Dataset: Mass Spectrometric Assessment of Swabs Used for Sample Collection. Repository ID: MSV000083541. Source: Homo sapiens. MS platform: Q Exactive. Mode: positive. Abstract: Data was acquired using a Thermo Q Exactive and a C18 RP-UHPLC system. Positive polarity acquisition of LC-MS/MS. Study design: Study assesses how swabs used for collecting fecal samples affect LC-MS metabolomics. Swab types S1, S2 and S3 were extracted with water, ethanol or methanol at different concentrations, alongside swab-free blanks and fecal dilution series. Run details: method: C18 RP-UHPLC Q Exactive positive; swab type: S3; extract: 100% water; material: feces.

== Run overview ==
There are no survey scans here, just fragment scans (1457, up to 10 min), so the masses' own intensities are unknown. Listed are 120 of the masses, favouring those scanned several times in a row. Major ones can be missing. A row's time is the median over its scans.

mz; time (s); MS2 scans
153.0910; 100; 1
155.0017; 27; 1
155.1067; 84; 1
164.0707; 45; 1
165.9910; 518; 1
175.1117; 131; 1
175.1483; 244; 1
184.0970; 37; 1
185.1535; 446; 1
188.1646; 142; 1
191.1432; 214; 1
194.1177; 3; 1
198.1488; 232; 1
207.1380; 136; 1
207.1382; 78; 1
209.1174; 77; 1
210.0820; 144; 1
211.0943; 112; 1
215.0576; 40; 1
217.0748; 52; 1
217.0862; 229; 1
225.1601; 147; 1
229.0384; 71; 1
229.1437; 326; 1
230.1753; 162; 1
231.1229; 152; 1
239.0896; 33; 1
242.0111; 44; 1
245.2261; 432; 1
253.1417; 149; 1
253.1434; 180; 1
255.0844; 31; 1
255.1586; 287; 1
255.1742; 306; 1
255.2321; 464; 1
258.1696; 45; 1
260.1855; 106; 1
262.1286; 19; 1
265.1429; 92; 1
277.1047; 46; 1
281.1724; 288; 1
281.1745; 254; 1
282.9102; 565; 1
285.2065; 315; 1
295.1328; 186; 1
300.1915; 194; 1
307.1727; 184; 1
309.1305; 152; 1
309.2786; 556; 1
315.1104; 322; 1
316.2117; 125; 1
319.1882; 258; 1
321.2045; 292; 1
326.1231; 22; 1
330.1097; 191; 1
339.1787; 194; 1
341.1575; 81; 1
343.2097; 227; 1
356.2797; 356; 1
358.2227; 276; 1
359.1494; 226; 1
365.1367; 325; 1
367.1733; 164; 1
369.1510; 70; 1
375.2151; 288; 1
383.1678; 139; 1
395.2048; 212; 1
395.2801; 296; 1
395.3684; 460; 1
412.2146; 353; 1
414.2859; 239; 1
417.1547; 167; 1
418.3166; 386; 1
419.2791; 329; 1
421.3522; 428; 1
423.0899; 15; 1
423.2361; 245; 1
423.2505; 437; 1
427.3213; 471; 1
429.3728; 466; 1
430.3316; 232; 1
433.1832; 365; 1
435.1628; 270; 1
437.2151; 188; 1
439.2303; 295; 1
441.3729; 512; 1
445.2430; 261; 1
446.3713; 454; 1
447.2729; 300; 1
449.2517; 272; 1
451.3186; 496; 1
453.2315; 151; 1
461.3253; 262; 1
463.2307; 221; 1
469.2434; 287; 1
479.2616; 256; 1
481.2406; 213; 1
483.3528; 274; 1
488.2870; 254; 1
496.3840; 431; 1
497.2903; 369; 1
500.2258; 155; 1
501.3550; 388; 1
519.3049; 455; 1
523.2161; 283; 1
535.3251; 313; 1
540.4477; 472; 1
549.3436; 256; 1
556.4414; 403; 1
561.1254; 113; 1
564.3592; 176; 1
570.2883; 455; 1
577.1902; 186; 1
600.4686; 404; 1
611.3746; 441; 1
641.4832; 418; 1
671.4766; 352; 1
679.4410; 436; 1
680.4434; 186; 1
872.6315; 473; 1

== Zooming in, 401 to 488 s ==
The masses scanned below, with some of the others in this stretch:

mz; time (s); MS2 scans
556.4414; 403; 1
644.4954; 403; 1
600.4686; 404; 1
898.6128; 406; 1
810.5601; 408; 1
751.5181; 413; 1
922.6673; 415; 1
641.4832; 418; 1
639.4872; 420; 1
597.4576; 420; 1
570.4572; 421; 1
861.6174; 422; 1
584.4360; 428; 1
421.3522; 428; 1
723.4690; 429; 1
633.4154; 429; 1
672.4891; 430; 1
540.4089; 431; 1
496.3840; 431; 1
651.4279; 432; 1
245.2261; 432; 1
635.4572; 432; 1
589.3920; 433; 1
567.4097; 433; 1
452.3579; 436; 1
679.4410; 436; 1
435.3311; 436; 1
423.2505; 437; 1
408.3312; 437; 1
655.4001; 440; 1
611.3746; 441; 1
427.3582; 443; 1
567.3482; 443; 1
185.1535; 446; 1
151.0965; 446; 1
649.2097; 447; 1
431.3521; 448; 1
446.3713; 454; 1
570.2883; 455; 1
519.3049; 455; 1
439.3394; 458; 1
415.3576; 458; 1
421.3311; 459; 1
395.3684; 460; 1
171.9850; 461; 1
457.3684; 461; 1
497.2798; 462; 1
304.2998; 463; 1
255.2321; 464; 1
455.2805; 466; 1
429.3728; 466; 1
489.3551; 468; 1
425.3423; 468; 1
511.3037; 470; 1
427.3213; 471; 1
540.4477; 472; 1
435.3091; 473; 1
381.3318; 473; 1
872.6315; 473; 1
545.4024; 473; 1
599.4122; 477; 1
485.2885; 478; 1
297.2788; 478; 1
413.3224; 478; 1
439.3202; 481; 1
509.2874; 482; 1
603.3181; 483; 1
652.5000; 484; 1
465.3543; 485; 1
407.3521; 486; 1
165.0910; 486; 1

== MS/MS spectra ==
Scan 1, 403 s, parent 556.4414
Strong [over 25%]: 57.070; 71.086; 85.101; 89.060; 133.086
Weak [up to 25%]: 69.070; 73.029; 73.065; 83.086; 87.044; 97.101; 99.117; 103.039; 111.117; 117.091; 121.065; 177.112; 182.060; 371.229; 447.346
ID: [M+NH4]+ of C28H58O9; probably Octaethylene glycol monododecyl ether, CCCCCCCCCCCCOCCOCCOCCOCCOCCOCCOCCOCCO or a near isomer. Estimated probability 0.74. Likely class: Organooxygen compounds.
Peaks:
- 57.070 = C4H9+
- 69.070 = C5H9+
- 71.086 = C5H11+
- 73.029 = C3H5O2+
- 73.065 = C4H9O+
- 85.101 = C6H13+
- 87.044 = C4H7O2+
- 89.060 = C4H9O2+
- 97.101 = C7H13+
- 103.039 = C4H7O3+
- 111.117 = C8H15+
- 117.091 = C6H13O2+
- 121.065 = C8H9O+
- 133.086 = C6H13O3+
- 177.112 = C8H17O4+
- 371.229 = C16H35O9+

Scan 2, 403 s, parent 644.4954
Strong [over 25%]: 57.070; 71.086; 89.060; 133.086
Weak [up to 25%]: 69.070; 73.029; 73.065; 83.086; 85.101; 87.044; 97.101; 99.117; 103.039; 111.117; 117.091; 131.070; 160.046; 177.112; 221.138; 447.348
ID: Tentatively CCCCCCCCCCCCOCCOCCOCCOCCOCCOCCOCCOCCOCCOCCO or a related isomer (C32H66O11, [M+NH4]+). Estimated probability 0.54. Likely class: Organooxygen compounds.
Peaks:
- 57.070 = C4H9+
- 69.070 = C5H9+
- 71.086 = C5H11+
- 73.065 = C4H9O+
- 85.101 = C6H13+
- 87.044 = C4H7O2+
- 89.060 = C4H9O2+
- 99.117 = C7H15+
- 117.091 = C6H13O2+
- 133.086 = C6H13O3+
- 177.112 = C8H17O4+

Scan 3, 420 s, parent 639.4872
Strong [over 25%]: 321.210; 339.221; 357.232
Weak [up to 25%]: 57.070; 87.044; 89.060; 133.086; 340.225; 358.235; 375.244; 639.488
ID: Low-mass fragments fit 133.086 C6H13O3+, 89.060 C4H9O2+. Tentative formulas, best first: C34H73O6P2+ 0.27. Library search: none.

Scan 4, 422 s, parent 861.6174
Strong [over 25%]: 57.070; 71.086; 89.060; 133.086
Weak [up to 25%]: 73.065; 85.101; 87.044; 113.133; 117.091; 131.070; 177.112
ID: Tentatively CCCCCCCCCCCCCOCCOCCOCCOCCOCCOCCOCCOCCOCCOCCOCCOCCOCCOCCOCCO or a related isomer (C43H88O16, [M+H]+). Estimated probability 0.58.
Peaks:
- 57.070 = C4H9+
- 71.086 = C5H11+
- 73.065 = C4H9O+
- 85.101 = C6H13+
- 87.044 = C4H7O2+
- 89.060 = C4H9O2+
- 117.091 = C6H13O2+
- 131.070 = C6H11O3+
- 133.086 = C6H13O3+
- 177.112 = C8H17O4+

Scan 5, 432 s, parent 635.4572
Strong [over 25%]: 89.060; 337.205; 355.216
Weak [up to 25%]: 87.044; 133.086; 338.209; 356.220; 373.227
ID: Low-mass fragments fit 133.086 C6H13O3+, 89.060 C4H9O2+, 87.044 C4H7O2+. Possible markers: 133.086 (polyethylene glycol unit), 89.060 (polyethylene glycol unit). No formula scored well. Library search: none.

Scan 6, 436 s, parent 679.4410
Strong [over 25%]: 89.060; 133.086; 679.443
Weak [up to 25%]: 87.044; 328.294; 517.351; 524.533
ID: Ion formula probably C33H68KO11+. This ion alone may not settle the call. Estimated probability 0.59.
Peaks:
- 87.044 = C4H7O2+
- 89.060 = C4H9O2+
- 133.086 = C6H13O3+
- 517.351 = C26H54KO7+
- 679.443 = C33H68KO11+ precursor

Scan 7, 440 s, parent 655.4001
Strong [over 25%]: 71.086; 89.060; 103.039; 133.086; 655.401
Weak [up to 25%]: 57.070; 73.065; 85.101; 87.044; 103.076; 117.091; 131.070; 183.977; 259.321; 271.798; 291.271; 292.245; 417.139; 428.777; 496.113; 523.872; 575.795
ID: Low-mass fragments fit 133.086 C6H13O3+, 117.091 C6H13O2+, 103.076 C5H11O2+, 103.039 C4H7O3+, 89.060 C4H9O2+, 87.044 C4H7O2+, 85.101 C6H13+, 73.065 C4H9O+, 71.086 C5H11+, 57.070 C4H9+. Possible markers: 133.086 (polyethylene glycol unit), 89.060 (polyethylene glycol unit). No formula scored well. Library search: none.

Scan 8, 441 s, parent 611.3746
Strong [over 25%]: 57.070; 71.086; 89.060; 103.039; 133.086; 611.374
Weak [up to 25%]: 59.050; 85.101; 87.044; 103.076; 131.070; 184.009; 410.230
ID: Low-mass fragments fit 133.086 C6H13O3+, 131.070 C6H11O3+, 103.076 C5H11O2+, 103.039 C4H7O3+, 89.060 C4H9O2+, 87.044 C4H7O2+, 85.101 C6H13+, 71.086 C5H11+, 59.050 C3H7O+, 57.070 C4H9+. Possible markers: 133.086 (polyethylene glycol unit), 89.060 (polyethylene glycol unit). Tentative formulas, best first: C28H55N2O12+ 0.26. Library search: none.

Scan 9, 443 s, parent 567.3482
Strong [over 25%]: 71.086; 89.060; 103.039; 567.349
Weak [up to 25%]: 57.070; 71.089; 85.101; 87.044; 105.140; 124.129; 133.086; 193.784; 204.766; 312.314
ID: Low-mass fragments fit 133.086 C6H13O3+, 103.039 C4H7O3+, 89.060 C4H9O2+, 87.044 C4H7O2+, 85.101 C6H13+, 71.086 C5H11+, 57.070 C4H9+. Possible markers: 133.086 (polyethylene glycol unit), 89.060 (polyethylene glycol unit). Tentative formulas, best first: C26H51N2O11+ 0.25. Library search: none.

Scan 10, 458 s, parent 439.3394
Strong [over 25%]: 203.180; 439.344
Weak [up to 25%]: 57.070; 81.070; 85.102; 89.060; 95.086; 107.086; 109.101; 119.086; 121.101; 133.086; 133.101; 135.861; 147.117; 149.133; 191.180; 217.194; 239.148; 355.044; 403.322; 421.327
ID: Low-mass fragments fit 149.133 C11H17+, 147.117 C11H15+, 133.101 C10H13+, 133.086 C6H13O3+, 121.101 C9H13+, 119.086 C9H11+, 109.101 C8H13+, 107.086 C8H11+, 95.086 C7H11+, 89.060 C4H9O2+, 85.102 C6H13+, 81.070 C6H9+, 57.070 C4H9+. Possible markers: 133.086 (polyethylene glycol unit), 89.060 (polyethylene glycol unit). Tentative formulas, best first: C24H48NaO5+ 0.17. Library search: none.

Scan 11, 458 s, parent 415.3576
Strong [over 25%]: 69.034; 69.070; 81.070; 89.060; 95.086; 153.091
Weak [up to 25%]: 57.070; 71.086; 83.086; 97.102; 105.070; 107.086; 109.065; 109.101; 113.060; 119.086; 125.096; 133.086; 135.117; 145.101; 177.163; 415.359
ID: C28H47O2+; most likely C28H46O2 as [M+H]+. No structure assigned. Estimated probability 0.76.
Peaks:
- 57.070 = C4H9+
- 69.034 = C4H5O+
- 69.070 = C5H9+
- 71.086 = C5H11+
- 81.070 = C6H9+
- 83.086 = C6H11+
- 95.086 = C7H11+
- 97.102 = C7H13+
- 105.070 = C8H9+
- 107.086 = C8H11+
- 109.065 = C7H9O+
- 109.101 = C8H13+
- 113.060 = C6H9O2+
- 119.086 = C9H11+
- 125.096 = C8H13O+
- 135.117 = C10H15+
- 145.101 = C11H13+
- 153.091 = C9H13O2+
- 177.163 = C13H21+
- 415.359 = C28H47O2+ precursor

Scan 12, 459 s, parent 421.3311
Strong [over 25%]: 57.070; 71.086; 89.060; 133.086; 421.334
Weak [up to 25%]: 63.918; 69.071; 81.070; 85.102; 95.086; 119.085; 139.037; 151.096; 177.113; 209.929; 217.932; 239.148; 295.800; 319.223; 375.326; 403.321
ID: Ion formula probably C26H45O4+. This scan alone may not settle the call. Estimated probability 0.85.
Peaks:
- 57.070 = C4H9+
- 69.071 = C5H9+
- 71.086 = C5H11+
- 81.070 = C6H9+
- 85.102 = C6H13+
- 95.086 = C7H11+
- 119.085 = C9H11+
- 151.096 = C6H15O4+
- 375.326 = C25H43O2+
- 403.321 = C26H43O3+
- 421.334 = C26H45O4+ precursor

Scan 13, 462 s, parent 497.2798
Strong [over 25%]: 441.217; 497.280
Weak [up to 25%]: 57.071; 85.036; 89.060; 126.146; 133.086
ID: Ion formula probably C32H37N2O3+. Estimated probability 0.66.
Peaks:
- 57.071 = C4H9+
- 441.217 = C28H29N2O3+
- 497.280 = C32H37N2O3+ precursor

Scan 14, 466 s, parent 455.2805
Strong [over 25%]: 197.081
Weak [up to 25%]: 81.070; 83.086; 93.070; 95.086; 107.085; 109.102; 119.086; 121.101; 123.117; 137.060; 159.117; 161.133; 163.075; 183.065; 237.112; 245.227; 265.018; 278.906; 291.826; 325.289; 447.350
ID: Low-mass fragments fit 123.117 C9H15+, 121.101 C9H13+, 107.085 C8H11+, 95.086 C7H11+, 81.070 C6H9+. Tentative formulas, best first: C28H39O5+ 0.29. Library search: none.

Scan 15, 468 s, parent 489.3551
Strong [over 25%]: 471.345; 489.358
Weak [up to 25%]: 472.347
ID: Ion formula probably C28H50NaO5+. Estimated probability 0.72.
Peaks:
- 471.345 = C28H48NaO4+
- 489.358 = C28H50NaO5+ precursor

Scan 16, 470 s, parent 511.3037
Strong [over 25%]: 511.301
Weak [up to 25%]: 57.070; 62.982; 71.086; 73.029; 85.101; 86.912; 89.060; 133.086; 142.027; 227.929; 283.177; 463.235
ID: Low-mass fragments fit 133.086 C6H13O3+, 89.060 C4H9O2+, 85.101 C6H13+, 73.029 C3H5O2+, 71.086 C5H11+, 57.070 C4H9+. Possible markers: 133.086 (polyethylene glycol unit), 89.060 (polyethylene glycol unit). No formula scored well. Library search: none.

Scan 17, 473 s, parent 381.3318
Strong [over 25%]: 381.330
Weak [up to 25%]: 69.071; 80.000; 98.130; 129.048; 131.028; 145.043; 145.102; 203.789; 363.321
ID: Low-mass fragments fit 145.102 C11H13+, 69.071 C5H9+. No formula scored well. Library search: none.

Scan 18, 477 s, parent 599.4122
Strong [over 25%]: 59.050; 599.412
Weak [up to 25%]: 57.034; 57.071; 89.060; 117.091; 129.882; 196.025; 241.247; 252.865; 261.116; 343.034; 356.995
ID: Low-mass fragments fit 117.091 C6H13O2+, 89.060 C4H9O2+, 59.050 C3H7O+, 57.071 C4H9+, 57.034 C3H5O+. Possible markers: 89.060 (polyethylene glycol unit). No formula scored well. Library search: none.

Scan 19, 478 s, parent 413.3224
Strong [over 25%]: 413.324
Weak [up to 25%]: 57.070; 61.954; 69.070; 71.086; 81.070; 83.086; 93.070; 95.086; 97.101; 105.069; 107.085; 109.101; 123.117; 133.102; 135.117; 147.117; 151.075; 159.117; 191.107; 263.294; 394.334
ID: Low-mass fragments fit 159.117 C12H15+, 147.117 C11H15+, 135.117 C10H15+, 133.102 C10H13+, 123.117 C9H15+, 109.101 C8H13+, 107.085 C8H11+, 105.069 C8H9+, 97.101 C7H13+, 95.086 C7H11+, 93.070 C7H9+, 83.086 C6H11+, 81.070 C6H9+, 71.086 C5H11+, 69.070 C5H9+, 57.070 C4H9+. No formula scored well. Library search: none.

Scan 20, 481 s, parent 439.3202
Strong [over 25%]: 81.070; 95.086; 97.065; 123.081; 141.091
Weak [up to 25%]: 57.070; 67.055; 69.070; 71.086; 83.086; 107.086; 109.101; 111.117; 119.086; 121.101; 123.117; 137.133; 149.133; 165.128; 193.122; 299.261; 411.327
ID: Ion formula probably C29H43O3+. This scan alone may not settle the call. Estimated probability 0.79.
Peaks:
- 57.070 = C4H9+
- 67.055 = C5H7+
- 69.070 = C5H9+
- 71.086 = C5H11+
- 81.070 = C6H9+
- 83.086 = C6H11+
- 95.086 = C7H11+
- 97.065 = C6H9O+
- 107.086 = C8H11+
- 109.101 = C8H13+
- 111.117 = C8H15+
- 119.086 = C9H11+
- 121.101 = C9H13+
- 123.081 = C8H11O+
- 123.117 = C9H15+
- 137.133 = C10H17+
- 141.091 = C8H13O2+
- 149.133 = C11H17+
- 165.128 = C11H17O+
- 193.122 = C12H17O2+
- 411.327 = C28H43O2+

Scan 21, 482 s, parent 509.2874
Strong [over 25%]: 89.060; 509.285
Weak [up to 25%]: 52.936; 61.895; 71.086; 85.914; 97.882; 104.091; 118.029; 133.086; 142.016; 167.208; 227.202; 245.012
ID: Low-mass fragments fit 133.086 C6H13O3+, 89.060 C4H9O2+, 71.086 C5H11+. Possible markers: 133.086 (polyethylene glycol unit), 89.060 (polyethylene glycol unit). No formula scored well. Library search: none.

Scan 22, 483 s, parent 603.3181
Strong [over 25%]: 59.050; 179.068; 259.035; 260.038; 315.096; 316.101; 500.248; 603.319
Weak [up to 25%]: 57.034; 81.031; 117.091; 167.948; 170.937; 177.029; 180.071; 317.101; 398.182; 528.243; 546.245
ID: C28H51NaO10P+; most likely C28H51O10P as [M+Na]+. No structure assigned. The selected precursor is its M+2 isotope peak. Estimated probability 0.72.

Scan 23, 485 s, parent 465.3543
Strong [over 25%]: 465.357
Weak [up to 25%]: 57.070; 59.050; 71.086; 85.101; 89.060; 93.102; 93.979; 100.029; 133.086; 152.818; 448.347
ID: Low-mass fragments fit 133.086 C6H13O3+, 89.060 C4H9O2+, 85.101 C6H13+, 71.086 C5H11+, 59.050 C3H7O+, 57.070 C4H9+. Possible markers: 133.086 (polyethylene glycol unit), 89.060 (polyethylene glycol unit). Tentative formulas, best first: C23H49N2O7+ 0.15. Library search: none.

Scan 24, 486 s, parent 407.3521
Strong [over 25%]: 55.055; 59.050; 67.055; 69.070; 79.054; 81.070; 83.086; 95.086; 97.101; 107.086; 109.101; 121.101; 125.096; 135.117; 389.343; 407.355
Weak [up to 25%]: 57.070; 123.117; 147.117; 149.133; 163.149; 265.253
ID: Ion formula C26H47O3+; adduct and structure open. Estimated probability 0.99.
Peaks:
- 55.055 = C4H7+
- 57.070 = C4H9+
- 59.050 = C3H7O+
- 67.055 = C5H7+
- 69.070 = C5H9+
- 79.054 = C6H7+
- 81.070 = C6H9+
- 83.086 = C6H11+
- 95.086 = C7H11+
- 97.101 = C7H13+
- 107.086 = C8H11+
- 109.101 = C8H13+
- 121.101 = C9H13+
- 123.117 = C9H15+
- 125.096 = C8H13O+
- 135.117 = C10H15+
- 147.117 = C11H15+
- 149.133 = C11H17+
- 163.149 = C12H19+
- 265.253 = C18H33O+
- 389.343 = C26H45O2+
- 407.355 = C26H47O3+ precursor

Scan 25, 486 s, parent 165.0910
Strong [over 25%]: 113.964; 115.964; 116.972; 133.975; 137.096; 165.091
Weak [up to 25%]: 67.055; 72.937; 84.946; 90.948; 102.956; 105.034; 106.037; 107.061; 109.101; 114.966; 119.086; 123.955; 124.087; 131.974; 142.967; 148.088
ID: Ion formula probably C10H13O2+. Some main peaks are unassigned, so the spectrum may be mixed.

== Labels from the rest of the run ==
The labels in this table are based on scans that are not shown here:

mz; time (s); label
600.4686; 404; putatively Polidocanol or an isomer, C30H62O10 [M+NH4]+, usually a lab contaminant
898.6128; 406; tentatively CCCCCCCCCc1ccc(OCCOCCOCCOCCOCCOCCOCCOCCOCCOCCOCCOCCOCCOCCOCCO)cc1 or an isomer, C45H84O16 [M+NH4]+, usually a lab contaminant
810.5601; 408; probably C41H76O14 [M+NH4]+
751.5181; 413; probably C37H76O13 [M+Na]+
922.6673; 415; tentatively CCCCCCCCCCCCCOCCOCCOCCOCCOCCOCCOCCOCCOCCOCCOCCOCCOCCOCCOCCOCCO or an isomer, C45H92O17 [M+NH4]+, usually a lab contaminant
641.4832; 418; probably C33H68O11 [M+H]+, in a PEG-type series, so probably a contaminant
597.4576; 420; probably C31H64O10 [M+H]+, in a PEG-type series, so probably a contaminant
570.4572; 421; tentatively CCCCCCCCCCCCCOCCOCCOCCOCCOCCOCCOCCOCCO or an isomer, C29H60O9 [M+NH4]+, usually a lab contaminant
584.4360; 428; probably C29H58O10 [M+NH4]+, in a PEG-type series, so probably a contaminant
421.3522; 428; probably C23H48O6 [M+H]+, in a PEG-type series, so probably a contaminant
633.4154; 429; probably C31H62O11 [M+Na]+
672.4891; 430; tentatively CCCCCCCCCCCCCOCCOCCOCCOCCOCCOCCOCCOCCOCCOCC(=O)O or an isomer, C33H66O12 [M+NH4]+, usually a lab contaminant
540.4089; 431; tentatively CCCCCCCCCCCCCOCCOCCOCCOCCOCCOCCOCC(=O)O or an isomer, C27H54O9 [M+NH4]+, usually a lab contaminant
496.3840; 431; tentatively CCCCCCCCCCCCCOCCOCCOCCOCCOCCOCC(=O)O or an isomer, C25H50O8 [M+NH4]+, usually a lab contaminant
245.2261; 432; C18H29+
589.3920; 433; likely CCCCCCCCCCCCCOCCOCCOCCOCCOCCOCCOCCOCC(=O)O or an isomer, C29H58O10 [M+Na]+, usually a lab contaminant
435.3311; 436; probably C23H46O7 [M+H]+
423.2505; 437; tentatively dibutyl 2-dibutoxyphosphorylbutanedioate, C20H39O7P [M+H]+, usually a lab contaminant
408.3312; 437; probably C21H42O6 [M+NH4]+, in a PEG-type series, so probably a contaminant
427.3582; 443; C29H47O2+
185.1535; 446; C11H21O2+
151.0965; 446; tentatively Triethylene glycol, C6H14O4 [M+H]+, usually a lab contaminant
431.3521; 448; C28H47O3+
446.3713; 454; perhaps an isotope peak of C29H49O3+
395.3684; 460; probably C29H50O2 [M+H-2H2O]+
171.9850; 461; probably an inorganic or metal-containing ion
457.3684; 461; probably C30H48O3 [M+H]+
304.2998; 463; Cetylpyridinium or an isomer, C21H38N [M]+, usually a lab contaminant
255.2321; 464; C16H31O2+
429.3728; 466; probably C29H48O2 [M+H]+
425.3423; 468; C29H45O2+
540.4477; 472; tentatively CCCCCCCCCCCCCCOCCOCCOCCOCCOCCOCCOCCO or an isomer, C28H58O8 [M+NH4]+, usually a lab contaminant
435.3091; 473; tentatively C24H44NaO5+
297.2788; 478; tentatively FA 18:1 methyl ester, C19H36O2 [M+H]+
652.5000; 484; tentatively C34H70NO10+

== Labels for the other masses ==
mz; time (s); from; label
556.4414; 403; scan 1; likely Octaethylene glycol monododecyl ether or an isomer, C28H58O9 [M+NH4]+, usually a lab contaminant
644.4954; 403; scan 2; tentatively CCCCCCCCCCCCOCCOCCOCCOCCOCCOCCOCCOCCOCCOCCO or an isomer, C32H66O11 [M+NH4]+, usually a lab contaminant
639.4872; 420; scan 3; unknown
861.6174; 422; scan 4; tentatively CCCCCCCCCCCCCOCCOCCOCCOCCOCCOCCOCCOCCOCCOCCOCCOCCOCCOCCOCCO or an isomer, C43H88O16 [M+H]+, usually a lab contaminant
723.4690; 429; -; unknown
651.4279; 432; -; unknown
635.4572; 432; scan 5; unknown
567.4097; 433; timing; probably [M+H]+ of the molecule that gives 589.3920 (likely CCCCCCCCCCCCCOCCOCCOCCOCCOCCOCCOCCOCC(=O)O or an isomer), usually a lab contaminant
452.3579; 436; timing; probably [M+NH4]+ of the molecule that gives 435.3311 (C23H46O7)
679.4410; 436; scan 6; tentatively C33H68KO11+
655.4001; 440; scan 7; unknown
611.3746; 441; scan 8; unknown
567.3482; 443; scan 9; unknown
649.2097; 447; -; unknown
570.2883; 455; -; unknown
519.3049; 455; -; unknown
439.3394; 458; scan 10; unknown
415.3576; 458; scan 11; probably C28H46O2 [M+H]+
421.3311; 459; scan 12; tentatively C26H45O4+
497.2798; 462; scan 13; tentatively C32H37N2O3+
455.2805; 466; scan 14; unknown
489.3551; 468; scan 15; tentatively C28H50NaO5+
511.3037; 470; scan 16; unknown
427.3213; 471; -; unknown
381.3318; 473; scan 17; unknown
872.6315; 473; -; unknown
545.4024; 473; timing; probably [M+Na]+ of the molecule that gives 540.4477 (tentatively CCCCCCCCCCCCCCOCCOCCOCCOCCOCCOCCOCCO or an isomer), usually a lab contaminant
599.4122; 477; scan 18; unknown
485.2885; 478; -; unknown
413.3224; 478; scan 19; unknown
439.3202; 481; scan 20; tentatively C29H43O3+
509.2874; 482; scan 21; unknown
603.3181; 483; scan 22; perhaps an isotope peak of C28H51NaO10P+
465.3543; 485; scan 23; unknown
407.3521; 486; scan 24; C26H47O3+
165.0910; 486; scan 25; tentatively C10H13O2+ (the spectrum may be mixed)

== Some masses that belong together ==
- At 433 s, 2 masses probably come from one molecule, likely CCCCCCCCCCCCCOCCOCCOCCOCCOCCOCCOCCOCC(=O)O or an isomer (C29H58O10), usually a lab contaminant: 589.3920 [M+Na]+ and 567.4097 [M+H]+.
- At 436 s, 2 masses probably come from one molecule, C23H46O7: 435.3311 [M+H]+ and 452.3579 [M+NH4]+.
- At 472 s, 2 masses probably come from one molecule, tentatively CCCCCCCCCCCCCCOCCOCCOCCOCCOCCOCCOCCO or an isomer (C28H58O8), usually a lab contaminant: 540.4477 [M+NH4]+ and 545.4024 [M+Na]+.